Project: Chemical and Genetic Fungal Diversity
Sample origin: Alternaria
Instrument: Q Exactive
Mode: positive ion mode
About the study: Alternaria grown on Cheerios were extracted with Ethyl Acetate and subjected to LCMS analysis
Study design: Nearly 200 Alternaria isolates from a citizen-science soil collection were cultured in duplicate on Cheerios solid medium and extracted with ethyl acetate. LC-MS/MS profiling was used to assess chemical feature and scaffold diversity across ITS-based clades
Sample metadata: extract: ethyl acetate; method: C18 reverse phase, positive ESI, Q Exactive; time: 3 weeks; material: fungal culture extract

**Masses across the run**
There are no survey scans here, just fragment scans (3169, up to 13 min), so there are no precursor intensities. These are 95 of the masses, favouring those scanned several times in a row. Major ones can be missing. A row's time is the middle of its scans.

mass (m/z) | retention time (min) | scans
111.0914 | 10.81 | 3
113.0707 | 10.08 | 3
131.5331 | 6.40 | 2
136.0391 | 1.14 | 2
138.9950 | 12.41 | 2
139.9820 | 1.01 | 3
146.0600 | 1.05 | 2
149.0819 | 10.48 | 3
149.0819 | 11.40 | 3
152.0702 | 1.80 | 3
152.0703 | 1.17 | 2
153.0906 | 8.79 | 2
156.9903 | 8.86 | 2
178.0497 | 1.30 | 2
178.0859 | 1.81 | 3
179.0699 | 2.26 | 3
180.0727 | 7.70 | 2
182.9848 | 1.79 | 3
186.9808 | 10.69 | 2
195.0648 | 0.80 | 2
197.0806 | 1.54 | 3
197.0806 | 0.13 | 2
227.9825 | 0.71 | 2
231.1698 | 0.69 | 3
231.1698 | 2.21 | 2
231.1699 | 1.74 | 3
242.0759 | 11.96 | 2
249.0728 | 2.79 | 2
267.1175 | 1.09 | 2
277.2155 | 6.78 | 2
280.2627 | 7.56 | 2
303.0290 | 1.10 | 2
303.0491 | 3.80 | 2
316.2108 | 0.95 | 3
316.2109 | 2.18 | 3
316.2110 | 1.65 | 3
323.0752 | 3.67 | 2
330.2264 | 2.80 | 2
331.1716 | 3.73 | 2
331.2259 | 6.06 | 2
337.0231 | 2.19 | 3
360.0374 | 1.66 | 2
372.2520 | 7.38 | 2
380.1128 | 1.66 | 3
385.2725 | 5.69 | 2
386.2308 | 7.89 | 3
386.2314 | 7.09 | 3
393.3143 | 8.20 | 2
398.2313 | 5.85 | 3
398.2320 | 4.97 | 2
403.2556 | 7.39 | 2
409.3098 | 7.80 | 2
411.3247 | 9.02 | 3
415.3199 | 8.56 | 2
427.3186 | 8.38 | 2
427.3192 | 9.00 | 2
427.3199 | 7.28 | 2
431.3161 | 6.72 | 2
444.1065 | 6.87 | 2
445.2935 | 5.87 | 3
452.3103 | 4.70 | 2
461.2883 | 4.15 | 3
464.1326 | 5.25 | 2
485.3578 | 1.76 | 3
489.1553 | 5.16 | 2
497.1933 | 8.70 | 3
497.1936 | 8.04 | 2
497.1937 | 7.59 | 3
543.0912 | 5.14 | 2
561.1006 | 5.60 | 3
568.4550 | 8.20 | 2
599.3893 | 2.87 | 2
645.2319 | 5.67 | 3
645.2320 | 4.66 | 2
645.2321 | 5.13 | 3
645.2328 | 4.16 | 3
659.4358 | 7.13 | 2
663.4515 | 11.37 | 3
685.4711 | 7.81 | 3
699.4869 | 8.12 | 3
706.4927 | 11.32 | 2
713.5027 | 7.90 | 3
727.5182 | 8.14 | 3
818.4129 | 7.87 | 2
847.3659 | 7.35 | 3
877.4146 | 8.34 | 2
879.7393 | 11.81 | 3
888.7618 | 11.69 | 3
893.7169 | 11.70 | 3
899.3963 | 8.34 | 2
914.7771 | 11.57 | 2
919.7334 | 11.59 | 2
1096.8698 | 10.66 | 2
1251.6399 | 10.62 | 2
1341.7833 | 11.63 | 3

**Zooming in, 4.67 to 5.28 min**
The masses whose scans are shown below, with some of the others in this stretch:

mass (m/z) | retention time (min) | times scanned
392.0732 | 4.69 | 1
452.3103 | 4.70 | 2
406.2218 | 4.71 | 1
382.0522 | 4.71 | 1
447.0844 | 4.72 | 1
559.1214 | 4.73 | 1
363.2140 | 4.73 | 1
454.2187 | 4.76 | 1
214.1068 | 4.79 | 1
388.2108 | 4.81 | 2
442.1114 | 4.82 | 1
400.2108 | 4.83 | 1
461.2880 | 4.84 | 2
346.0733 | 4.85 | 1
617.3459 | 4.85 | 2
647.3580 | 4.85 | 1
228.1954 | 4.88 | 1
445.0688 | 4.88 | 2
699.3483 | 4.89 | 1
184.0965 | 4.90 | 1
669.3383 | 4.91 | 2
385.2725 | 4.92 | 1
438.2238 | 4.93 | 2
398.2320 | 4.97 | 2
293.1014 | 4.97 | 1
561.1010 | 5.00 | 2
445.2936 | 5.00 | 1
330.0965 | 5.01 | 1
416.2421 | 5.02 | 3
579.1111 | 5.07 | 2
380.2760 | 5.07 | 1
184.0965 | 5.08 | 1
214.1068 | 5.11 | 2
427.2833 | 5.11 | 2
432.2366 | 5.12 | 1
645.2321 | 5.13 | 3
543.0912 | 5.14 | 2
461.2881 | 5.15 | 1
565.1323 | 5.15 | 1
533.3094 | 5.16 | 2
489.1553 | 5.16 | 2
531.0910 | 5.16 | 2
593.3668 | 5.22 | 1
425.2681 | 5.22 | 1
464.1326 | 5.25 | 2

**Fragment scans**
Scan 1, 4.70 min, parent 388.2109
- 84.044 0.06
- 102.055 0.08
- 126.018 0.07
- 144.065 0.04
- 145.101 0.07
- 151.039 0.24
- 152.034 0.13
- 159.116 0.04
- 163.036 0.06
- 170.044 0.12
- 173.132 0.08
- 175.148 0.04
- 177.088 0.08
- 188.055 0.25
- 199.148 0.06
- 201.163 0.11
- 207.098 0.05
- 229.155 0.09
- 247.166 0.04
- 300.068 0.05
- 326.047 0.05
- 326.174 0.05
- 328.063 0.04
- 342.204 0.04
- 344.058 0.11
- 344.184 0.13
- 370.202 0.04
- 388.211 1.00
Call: Ion C22H30NO5+, likely [M+H]+ of C22H29NO5; structure open.
Peak assignments:
  84.044 C4H6NO+
  102.055 C4H8NO2+
  126.018 C5H4NO3+
  144.065 C6H10NO3+
  145.101 C11H13+
  151.039 C8H7O3+
  152.034 C7H6NO3+
  159.116 C12H15+
  170.044 C7H8NO4+
  173.132 C13H17+
  175.148 C13H19+
  188.055 C7H10NO5+
  199.148 C15H19+
  201.163 C15H21+
  326.174 C20H24NO3+ loss of C2H6O2
  342.204 C21H28NO3+ loss of CH2O2
  344.184 C20H26NO4+ loss of C2H4O
  388.211 C22H30NO5+ precursor

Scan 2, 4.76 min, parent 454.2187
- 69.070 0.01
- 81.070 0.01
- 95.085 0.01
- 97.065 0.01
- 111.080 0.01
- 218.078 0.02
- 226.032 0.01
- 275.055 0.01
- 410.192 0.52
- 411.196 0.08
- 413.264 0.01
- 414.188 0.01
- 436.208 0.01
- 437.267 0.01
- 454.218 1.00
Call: Ion C24H33NNaO6+, likely [M+Na]+ of C24H33NO6; structure open.
Peak assignments:
  410.192 C22H29NNaO5+ loss of C2H4O
  454.218 C24H33NNaO6+ precursor

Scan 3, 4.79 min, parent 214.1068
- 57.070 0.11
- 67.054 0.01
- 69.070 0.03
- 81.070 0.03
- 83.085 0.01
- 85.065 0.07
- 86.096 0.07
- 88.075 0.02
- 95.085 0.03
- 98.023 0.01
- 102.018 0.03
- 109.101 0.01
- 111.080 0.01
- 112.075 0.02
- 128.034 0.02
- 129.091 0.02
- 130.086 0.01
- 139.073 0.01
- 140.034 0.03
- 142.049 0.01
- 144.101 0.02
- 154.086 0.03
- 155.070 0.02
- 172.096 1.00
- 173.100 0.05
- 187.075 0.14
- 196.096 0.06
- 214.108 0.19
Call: Composition C10H16NO4+; not identified further.
Peak assignments:
  57.070 C4H9+
  85.065 C5H9O+
  86.096 C5H12N+
  172.096 C8H14NO3+ loss of C2H2O
  196.096 C10H14NO3+ loss of H2O
  214.108 C10H16NO4+ precursor

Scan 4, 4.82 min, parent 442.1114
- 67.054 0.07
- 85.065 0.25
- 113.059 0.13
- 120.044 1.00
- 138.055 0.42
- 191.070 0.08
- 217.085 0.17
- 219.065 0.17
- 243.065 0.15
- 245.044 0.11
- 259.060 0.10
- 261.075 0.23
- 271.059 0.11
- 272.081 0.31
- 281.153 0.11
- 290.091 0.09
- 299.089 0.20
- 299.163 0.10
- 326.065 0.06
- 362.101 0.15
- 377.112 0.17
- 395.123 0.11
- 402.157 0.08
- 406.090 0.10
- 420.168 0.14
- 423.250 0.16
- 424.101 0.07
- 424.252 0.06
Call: Neutral losses: 2 H2O to 406.090. Fragments with one fitting formula: 138.055 C7H8NO2+, 113.059 C6H9O2+, 85.065 C5H9O+, 67.054 C5H7+.

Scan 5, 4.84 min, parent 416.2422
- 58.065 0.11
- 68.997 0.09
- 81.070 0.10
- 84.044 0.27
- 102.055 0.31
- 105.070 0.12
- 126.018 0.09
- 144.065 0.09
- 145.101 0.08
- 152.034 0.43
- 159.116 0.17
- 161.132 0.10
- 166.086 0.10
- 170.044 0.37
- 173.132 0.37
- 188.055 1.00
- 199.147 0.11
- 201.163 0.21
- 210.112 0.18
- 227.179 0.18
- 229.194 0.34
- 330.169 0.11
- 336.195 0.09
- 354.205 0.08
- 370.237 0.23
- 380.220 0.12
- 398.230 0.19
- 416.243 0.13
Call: Ion C24H34NO5+, likely [M+H]+ of C24H33NO5; structure open.
Peak assignments:
  58.065 C3H8N+
  68.997 C3HO2+
  81.070 C6H9+
  84.044 C4H6NO+
  102.055 C4H8NO2+
  105.070 C8H9+
  126.018 C5H4NO3+
  144.065 C6H10NO3+
  145.101 C11H13+
  152.034 C7H6NO3+
  159.116 C12H15+
  161.132 C12H17+
  166.086 C9H12NO2+
  170.044 C7H8NO4+
  173.132 C13H17+
  188.055 C7H10NO5+
  199.147 C15H19+
  201.163 C15H21+
  210.112 C11H16NO3+
  227.179 C17H23+
  229.194 C17H25+
  330.169 C19H24NO4+ loss of C5H10O
  336.195 C22H26NO2+
  354.205 C22H28NO3+ loss of C2H6O2
  370.237 C23H32NO3+ loss of CH2O2
  380.220 C24H30NO3+ loss of 2 H2O
  398.230 C24H32NO4+ loss of H2O
  416.243 C24H34NO5+ precursor

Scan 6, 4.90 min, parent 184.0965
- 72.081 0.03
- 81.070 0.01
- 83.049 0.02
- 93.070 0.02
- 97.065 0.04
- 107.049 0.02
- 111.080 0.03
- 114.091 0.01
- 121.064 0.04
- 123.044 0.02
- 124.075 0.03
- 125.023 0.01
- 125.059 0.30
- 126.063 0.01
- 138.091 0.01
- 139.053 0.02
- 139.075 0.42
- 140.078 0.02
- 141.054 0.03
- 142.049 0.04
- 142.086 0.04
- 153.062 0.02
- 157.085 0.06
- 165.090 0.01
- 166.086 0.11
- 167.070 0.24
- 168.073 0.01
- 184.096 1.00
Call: Ion C9H14NO3+, likely [M+H]+ of C9H13NO3; structure open.
Structure candidates for C9H13NO3 [M+H]+, most likely first:
  3-Aipta, CC(=O)C1=C(O)C(C(C)C)NC1=O 0.15
  other 0.85
Peak assignments:
  72.081 C4H10N+
  83.049 C5H7O+
  93.070 C7H9+ loss of C2H5NO3
  97.065 C6H9O+ loss of C3H5NO2
  111.080 C7H11O+ loss of C2H3NO2
  121.064 C8H9O+ loss of CH5NO2
  124.075 C7H10NO+ loss of C2H4O2
  125.059 C7H9O2+ loss of C2H5NO
  139.075 C8H11O2+ loss of CH3NO
  141.054 C7H9O3+ loss of C2H5N
  142.049 C6H8NO3+ loss of C3H6
  142.086 C7H12NO2+ loss of C2H2O
  157.085 C8H13O3+ loss of HCN
  166.086 C9H12NO2+ loss of H2O
  167.070 C9H11O3+ loss of NH3
  184.096 C9H14NO3+ precursor

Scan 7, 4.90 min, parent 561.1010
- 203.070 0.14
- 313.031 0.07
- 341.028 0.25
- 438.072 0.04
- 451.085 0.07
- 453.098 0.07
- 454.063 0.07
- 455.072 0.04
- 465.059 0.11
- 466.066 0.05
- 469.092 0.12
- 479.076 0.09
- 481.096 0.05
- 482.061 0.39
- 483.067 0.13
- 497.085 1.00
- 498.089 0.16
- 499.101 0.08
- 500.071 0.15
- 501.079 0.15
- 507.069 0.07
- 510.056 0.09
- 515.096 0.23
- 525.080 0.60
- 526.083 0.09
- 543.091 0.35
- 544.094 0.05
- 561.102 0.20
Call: Ion C29H21O12+, likely [M+H]+ of C29H20O12; structure open.
Peak assignments:
  203.070 C12H11O3+
  341.028 C17H9O8+
  469.092 C27H17O8+ loss of C2H4O4
  479.076 C28H15O8+
  482.061 C27H14O9+•
  497.085 C28H17O9+ loss of CH2O2 + H2O
  499.101 C28H19O9+ loss of CH2O3
  500.071 C27H16O10+•
  501.079 C27H17O10+ loss of C2H4O2
  507.069 C29H15O9+ loss of 3 H2O
  515.096 C28H19O10+ loss of CH2O2
  525.080 C29H17O10+ loss of 2 H2O
  543.091 C29H19O11+ loss of H2O
  561.102 C29H21O12+ precursor

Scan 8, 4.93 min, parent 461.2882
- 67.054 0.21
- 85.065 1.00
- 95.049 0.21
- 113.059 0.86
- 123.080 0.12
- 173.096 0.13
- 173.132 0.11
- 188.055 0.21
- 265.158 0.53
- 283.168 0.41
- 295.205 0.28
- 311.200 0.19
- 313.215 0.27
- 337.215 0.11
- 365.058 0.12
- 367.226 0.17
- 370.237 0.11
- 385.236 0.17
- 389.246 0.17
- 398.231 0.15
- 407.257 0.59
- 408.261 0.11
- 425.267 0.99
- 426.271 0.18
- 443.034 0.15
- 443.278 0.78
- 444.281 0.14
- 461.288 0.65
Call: Composition C27H41O6+; not identified further.
Peak assignments:
  67.054 C5H7+
  85.065 C5H9O+
  95.049 C6H7O+
  113.059 C6H9O2+
  123.080 C8H11O+
  173.096 C12H13O+
  173.132 C13H17+
  283.168 C19H23O2+
  295.205 C21H27O+
  311.200 C21H27O2+
  313.215 C21H29O2+
  367.226 C24H31O3+
  385.236 C24H33O4+ loss of C3H8O2
  389.246 C27H33O2+
  407.257 C27H35O3+ loss of 3 H2O
  425.267 C27H37O4+ loss of 2 H2O
  443.278 C27H39O5+ loss of H2O
  461.288 C27H41O6+ precursor

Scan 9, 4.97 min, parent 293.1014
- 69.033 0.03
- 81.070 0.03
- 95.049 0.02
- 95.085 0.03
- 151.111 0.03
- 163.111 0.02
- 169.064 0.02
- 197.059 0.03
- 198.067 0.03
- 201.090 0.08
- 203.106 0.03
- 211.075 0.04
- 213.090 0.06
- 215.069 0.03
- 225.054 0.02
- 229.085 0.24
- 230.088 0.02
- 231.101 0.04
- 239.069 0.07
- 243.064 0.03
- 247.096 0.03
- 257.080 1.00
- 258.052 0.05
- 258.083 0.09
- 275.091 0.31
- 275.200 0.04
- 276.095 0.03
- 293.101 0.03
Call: Formula C15H16O6, ion [M+H]+. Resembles Altenuene (COc1cc(O)c2c(c1)C1=CC(O)C(O)CC1(C)OC2=O) but not peak for peak; possibly an isomer.
Peak assignments:
  69.033 C4H5O+
  169.064 C12H9O+
  197.059 C13H9O2+
  201.090 C13H13O2+ loss of C2H4O4
  203.106 C13H15O2+ loss of C2H2O4
  211.075 C14H11O2+
  213.090 C14H13O2+ loss of CH4O4
  215.069 C13H11O3+ loss of C2H6O3
  225.054 C14H9O3+
  229.085 C14H13O3+ loss of CH2O2 + H2O
  231.101 C14H15O3+ loss of CH2O3
  239.069 C15H11O3+ loss of 3 H2O
  257.080 C15H13O4+ loss of 2 H2O
  275.091 C15H15O5+ loss of H2O
  293.101 C15H17O6+ precursor

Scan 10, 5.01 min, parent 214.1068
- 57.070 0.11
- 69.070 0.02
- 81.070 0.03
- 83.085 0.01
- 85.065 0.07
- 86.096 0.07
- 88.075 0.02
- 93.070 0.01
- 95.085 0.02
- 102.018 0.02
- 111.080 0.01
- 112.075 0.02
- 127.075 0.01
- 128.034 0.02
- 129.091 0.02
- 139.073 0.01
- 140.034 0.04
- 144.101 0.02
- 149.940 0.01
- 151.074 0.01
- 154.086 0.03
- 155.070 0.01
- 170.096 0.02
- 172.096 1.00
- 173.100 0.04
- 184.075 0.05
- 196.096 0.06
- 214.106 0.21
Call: Composition C10H16NO4+; not identified further.
Peak assignments:
  57.070 C4H9+
  85.065 C5H9O+
  86.096 C5H12N+
  140.034 C6H6NO3+ loss of C4H10O
  172.096 C8H14NO3+ loss of C2H2O
  196.096 C10H14NO3+ loss of H2O
  214.106 C10H16NO4+ precursor

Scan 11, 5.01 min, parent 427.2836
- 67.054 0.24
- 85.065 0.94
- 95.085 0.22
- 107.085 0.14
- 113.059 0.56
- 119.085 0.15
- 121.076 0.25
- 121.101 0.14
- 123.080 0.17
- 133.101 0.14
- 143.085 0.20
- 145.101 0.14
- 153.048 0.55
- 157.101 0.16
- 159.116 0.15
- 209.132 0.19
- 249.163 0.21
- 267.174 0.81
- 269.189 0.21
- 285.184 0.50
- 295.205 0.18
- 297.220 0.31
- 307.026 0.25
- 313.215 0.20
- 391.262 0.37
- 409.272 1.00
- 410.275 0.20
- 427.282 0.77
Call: Composition C27H39O4+; not identified further. Likely class: Steroids and steroid derivatives.
Peak assignments:
  67.054 C5H7+
  85.065 C5H9O+
  95.085 C7H11+
  107.085 C8H11+
  113.059 C6H9O2+
  119.085 C9H11+
  121.101 C9H13+
  123.080 C8H11O+
  133.101 C10H13+
  143.085 C11H11+
  145.101 C11H13+
  157.101 C12H13+
  159.116 C12H15+
  209.132 C16H17+
  249.163 C19H21+
  267.174 C19H23O+
  269.189 C19H25O+
  285.184 C19H25O2+
  295.205 C21H27O+
  297.220 C21H29O+
  313.215 C21H29O2+
  391.262 C27H35O2+ loss of 2 H2O
  409.272 C27H37O3+ loss of H2O
  427.282 C27H39O4+ precursor

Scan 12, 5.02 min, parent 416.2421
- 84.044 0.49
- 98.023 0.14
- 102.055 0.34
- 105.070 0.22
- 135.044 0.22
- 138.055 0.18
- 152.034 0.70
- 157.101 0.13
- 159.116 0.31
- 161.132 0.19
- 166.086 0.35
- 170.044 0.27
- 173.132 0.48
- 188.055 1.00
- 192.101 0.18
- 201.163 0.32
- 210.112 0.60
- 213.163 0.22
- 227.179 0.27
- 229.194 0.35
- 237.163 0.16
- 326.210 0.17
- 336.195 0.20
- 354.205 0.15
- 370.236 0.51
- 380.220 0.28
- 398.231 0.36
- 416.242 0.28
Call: Ion C24H34NO5+, likely [M+H]+ of C24H33NO5; structure open.
Peak assignments:
  84.044 C4H6NO+
  98.023 C4H4NO2+
  102.055 C4H8NO2+
  105.070 C8H9+
  135.044 C8H7O2+
  138.055 C7H8NO2+
  152.034 C7H6NO3+
  157.101 C12H13+
  159.116 C12H15+
  161.132 C12H17+
  166.086 C9H12NO2+
  170.044 C7H8NO4+
  173.132 C13H17+
  188.055 C7H10NO5+
  192.101 C11H14NO2+
  201.163 C15H21+
  210.112 C11H16NO3+
  213.163 C16H21+
  227.179 C17H23+
  229.194 C17H25+
  237.163 C18H21+
  326.210 C21H28NO2+ loss of C3H6O3
  336.195 C22H26NO2+
  354.205 C22H28NO3+ loss of C2H6O2
  370.236 C23H32NO3+ loss of CH2O2
  380.220 C24H30NO3+ loss of 2 H2O
  398.231 C24H32NO4+ loss of H2O
  416.242 C24H34NO5+ precursor

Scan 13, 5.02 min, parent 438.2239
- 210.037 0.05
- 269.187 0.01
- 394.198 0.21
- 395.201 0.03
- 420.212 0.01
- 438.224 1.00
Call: Ion C24H33NNaO5+, likely [M+Na]+ of C24H33NO5; structure open.
Peak assignments:
  210.037 C7H9NNaO5+
  394.198 C22H29NNaO4+ loss of C2H4O
  438.224 C24H33NNaO5+ precursor

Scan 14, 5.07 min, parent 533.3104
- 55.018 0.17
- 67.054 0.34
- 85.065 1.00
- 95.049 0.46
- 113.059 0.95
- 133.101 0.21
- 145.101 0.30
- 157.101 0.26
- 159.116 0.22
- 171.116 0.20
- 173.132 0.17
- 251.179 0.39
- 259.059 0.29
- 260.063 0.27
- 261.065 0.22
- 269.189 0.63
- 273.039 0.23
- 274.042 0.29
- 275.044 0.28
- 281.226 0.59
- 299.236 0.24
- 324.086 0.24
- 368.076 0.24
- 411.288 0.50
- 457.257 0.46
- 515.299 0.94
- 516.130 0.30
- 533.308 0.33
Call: Ion C30H45O8+, likely [M+H]+ of C30H44O8; structure open.
Peak assignments:
  55.018 C3H3O+
  67.054 C5H7+
  85.065 C5H9O+
  95.049 C6H7O+
  113.059 C6H9O2+
  133.101 C10H13+
  145.101 C11H13+
  157.101 C12H13+
  159.116 C12H15+
  171.116 C13H15+
  173.132 C13H17+
  251.179 C19H23+
  259.059 C14H11O5+
  269.189 C19H25O+
  273.039 C14H9O6+
  281.226 C21H29+
  299.236 C21H31O+
  411.288 C27H39O3+
  457.257 C27H37O6+ loss of C3H8O2
  515.299 C30H43O7+ loss of H2O
  533.308 C30H45O8+ precursor

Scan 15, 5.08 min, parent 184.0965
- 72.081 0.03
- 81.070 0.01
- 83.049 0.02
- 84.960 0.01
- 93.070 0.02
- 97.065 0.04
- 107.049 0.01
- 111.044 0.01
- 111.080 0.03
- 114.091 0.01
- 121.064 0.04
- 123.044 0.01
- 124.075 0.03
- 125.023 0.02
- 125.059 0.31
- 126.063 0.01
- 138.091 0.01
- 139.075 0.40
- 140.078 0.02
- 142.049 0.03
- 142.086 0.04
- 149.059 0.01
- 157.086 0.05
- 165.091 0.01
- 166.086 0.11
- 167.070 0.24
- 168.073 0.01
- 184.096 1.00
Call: Ion C9H14NO3+, likely [M+H]+ of C9H13NO3; structure open.
Structure candidates for C9H13NO3 [M+H]+, most likely first:
  3-Aipta, CC(=O)C1=C(O)C(C(C)C)NC1=O 0.15
  other 0.85
Peak assignments:
  72.081 C4H10N+
  83.049 C5H7O+
  97.065 C6H9O+ loss of C3H5NO2
  111.080 C7H11O+ loss of C2H3NO2
  121.064 C8H9O+ loss of CH5NO2
  124.075 C7H10NO+ loss of C2H4O2
  125.059 C7H9O2+ loss of C2H5NO
  139.075 C8H11O2+ loss of CH3NO
  142.049 C6H8NO3+ loss of C3H6
  142.086 C7H12NO2+ loss of C2H2O
  157.086 C8H13O3+ loss of HCN
  166.086 C9H12NO2+ loss of H2O
  167.070 C9H11O3+ loss of NH3
  184.096 C9H14NO3+ precursor

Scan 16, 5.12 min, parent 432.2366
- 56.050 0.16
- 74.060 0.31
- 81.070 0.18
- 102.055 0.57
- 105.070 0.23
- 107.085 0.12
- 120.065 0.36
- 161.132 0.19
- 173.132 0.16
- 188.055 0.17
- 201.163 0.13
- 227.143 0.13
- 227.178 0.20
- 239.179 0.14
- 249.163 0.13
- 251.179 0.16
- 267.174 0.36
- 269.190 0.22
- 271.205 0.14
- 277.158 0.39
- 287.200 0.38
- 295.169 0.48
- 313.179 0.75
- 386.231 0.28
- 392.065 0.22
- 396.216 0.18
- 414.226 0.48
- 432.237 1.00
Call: Composition C24H34NO6+; not identified further.
Peak assignments:
  56.050 C3H6N+
  74.060 C3H8NO+
  81.070 C6H9+
  102.055 C4H8NO2+
  105.070 C8H9+
  107.085 C8H11+
  120.065 C4H10NO3+
  161.132 C12H17+
  173.132 C13H17+
  188.055 C7H10NO5+
  201.163 C15H21+
  227.143 C16H19O+
  227.178 C17H23+
  239.179 C18H23+
  249.163 C19H21+
  251.179 C19H23+
  267.174 C19H23O+
  269.190 C19H25O+
  271.205 C19H27O+
  287.200 C19H27O2+
  295.169 C20H23O2+
  313.179 C20H25O3+
  386.231 C23H32NO4+ loss of CH2O2
  396.216 C24H30NO4+ loss of 2 H2O
  414.226 C24H32NO5+ loss of H2O
  432.237 C24H34NO6+ precursor

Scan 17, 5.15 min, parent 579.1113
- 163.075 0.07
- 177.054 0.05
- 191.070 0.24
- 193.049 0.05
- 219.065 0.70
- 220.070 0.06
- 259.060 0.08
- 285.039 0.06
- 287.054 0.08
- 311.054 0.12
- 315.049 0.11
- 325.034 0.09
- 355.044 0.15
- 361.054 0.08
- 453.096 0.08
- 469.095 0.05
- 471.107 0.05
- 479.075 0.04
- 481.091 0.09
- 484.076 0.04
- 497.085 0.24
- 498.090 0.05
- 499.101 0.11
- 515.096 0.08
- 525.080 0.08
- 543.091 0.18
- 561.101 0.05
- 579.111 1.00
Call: Composition C29H23O13+; not identified further.
Peak assignments:
  163.075 C10H11O2+
  177.054 C10H9O3+
  191.070 C11H11O3+
  193.049 C10H9O4+
  219.065 C12H11O4+
  259.060 C14H11O5+
  285.039 C15H9O6+
  287.054 C15H11O6+
  311.054 C17H11O6+
  315.049 C16H11O7+
  325.034 C17H9O7+
  355.044 C18H11O8+
  361.054 C17H13O9+
  453.096 C27H17O7+
  471.107 C27H19O8+
  479.075 C28H15O8+
  481.091 C28H17O8+
  497.085 C28H17O9+
  499.101 C28H19O9+ loss of CH4O4
  515.096 C28H19O10+ loss of CH2O2 + H2O
  525.080 C29H17O10+ loss of 3 H2O
  543.091 C29H19O11+ loss of 2 H2O
  561.101 C29H21O12+ loss of H2O
  579.111 C29H23O13+ precursor

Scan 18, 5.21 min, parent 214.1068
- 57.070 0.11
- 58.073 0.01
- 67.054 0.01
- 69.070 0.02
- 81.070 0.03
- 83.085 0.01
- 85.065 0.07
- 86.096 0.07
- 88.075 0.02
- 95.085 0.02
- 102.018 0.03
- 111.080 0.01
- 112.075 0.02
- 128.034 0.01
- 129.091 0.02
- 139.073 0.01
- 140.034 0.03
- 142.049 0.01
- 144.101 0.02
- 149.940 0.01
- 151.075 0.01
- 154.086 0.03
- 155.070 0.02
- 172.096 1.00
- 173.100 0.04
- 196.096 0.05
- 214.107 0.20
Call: Composition C10H16NO4+; not identified further.
Peak assignments:
  57.070 C4H9+
  85.065 C5H9O+
  86.096 C5H12N+
  172.096 C8H14NO3+ loss of C2H2O
  196.096 C10H14NO3+ loss of H2O
  214.107 C10H16NO4+ precursor

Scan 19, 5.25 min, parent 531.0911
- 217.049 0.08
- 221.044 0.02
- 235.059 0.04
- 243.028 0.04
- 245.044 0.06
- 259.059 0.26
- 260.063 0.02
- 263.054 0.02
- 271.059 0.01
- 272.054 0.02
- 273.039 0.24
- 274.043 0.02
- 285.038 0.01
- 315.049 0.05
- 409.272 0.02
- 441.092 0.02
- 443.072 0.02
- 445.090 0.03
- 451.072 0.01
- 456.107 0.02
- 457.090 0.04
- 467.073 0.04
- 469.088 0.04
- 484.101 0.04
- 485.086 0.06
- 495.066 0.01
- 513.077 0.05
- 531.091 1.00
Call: Ion C28H19O11+, likely [M+H]+ of C28H18O11; structure open.
Structure candidates for C28H18O11 [M+H]+, most likely first:
  dialtenuisol, COc1cc(O)c2c(=O)oc3c(-c4c(O)cc5c(c4O)c(=O)oc4cc(O)cc(C)c45)c(O)c(O)cc3c2c1 0.15
  other 0.85
Peak assignments:
  217.049 C12H9O4+
  221.044 C11H9O5+
  235.059 C12H11O5+
  243.028 C13H7O5+
  245.044 C13H9O5+
  259.059 C14H11O5+
  263.054 C13H11O6+
  271.059 C15H11O5+
  273.039 C14H9O6+
  285.038 C15H9O6+
  315.049 C16H11O7+
  445.090 C25H17O8+ loss of C3H2O3
  457.090 C26H17O8+ loss of C2H2O3
  485.086 C27H17O9+ loss of CH2O2
  531.091 C28H19O11+ precursor

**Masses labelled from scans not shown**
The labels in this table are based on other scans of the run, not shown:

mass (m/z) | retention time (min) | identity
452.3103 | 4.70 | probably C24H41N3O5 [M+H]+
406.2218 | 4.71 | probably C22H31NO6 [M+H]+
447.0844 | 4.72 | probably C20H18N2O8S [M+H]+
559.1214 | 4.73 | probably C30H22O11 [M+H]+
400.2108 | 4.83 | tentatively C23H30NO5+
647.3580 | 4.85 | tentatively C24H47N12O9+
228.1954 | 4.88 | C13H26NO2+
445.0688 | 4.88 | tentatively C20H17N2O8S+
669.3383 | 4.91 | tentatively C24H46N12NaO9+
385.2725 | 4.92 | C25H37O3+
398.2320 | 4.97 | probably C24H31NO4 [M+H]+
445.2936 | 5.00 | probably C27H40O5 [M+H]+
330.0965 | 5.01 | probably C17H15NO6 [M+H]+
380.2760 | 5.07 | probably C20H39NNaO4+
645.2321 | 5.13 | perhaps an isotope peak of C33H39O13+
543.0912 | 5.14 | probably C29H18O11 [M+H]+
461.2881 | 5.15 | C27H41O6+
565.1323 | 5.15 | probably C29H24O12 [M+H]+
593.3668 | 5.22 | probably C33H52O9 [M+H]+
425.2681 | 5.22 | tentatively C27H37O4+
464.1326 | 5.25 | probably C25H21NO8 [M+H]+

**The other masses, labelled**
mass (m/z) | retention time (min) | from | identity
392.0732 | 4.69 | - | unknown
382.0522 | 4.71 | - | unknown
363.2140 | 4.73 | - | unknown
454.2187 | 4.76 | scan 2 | probably C24H33NO6 [M+Na]+
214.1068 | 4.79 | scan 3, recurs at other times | C10H16NO4+ (perhaps background, or a peak's tail)
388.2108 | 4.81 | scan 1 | probably C22H29NO5 [M+H]+
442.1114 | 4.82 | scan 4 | unknown
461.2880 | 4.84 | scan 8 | C27H41O6+
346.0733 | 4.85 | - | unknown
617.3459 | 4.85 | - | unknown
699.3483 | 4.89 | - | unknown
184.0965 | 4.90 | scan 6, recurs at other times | probably C9H13NO3 [M+H]+ (perhaps background, or a peak's tail)
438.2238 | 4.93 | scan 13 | probably C24H33NO5 [M+Na]+
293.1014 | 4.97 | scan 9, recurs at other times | tentatively Altenuene or an isomer, C15H16O6 [M+H]+ (perhaps background, or a peak's tail)
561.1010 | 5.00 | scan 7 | probably C29H20O12 [M+H]+
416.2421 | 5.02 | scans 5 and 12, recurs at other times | probably C24H33NO5 [M+H]+ (perhaps background, or a peak's tail)
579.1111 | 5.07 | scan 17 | C29H23O13+
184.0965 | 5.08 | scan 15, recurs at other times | probably C9H13NO3 [M+H]+ (perhaps background, or a peak's tail)
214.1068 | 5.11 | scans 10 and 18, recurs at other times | C10H16NO4+ (perhaps background, or a peak's tail)
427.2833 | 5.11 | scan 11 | C27H39O4+
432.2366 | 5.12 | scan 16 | C24H34NO6+
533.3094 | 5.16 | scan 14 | probably C30H44O8 [M+H]+
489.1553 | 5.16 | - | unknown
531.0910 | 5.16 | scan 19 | probably C28H18O11 [M+H]+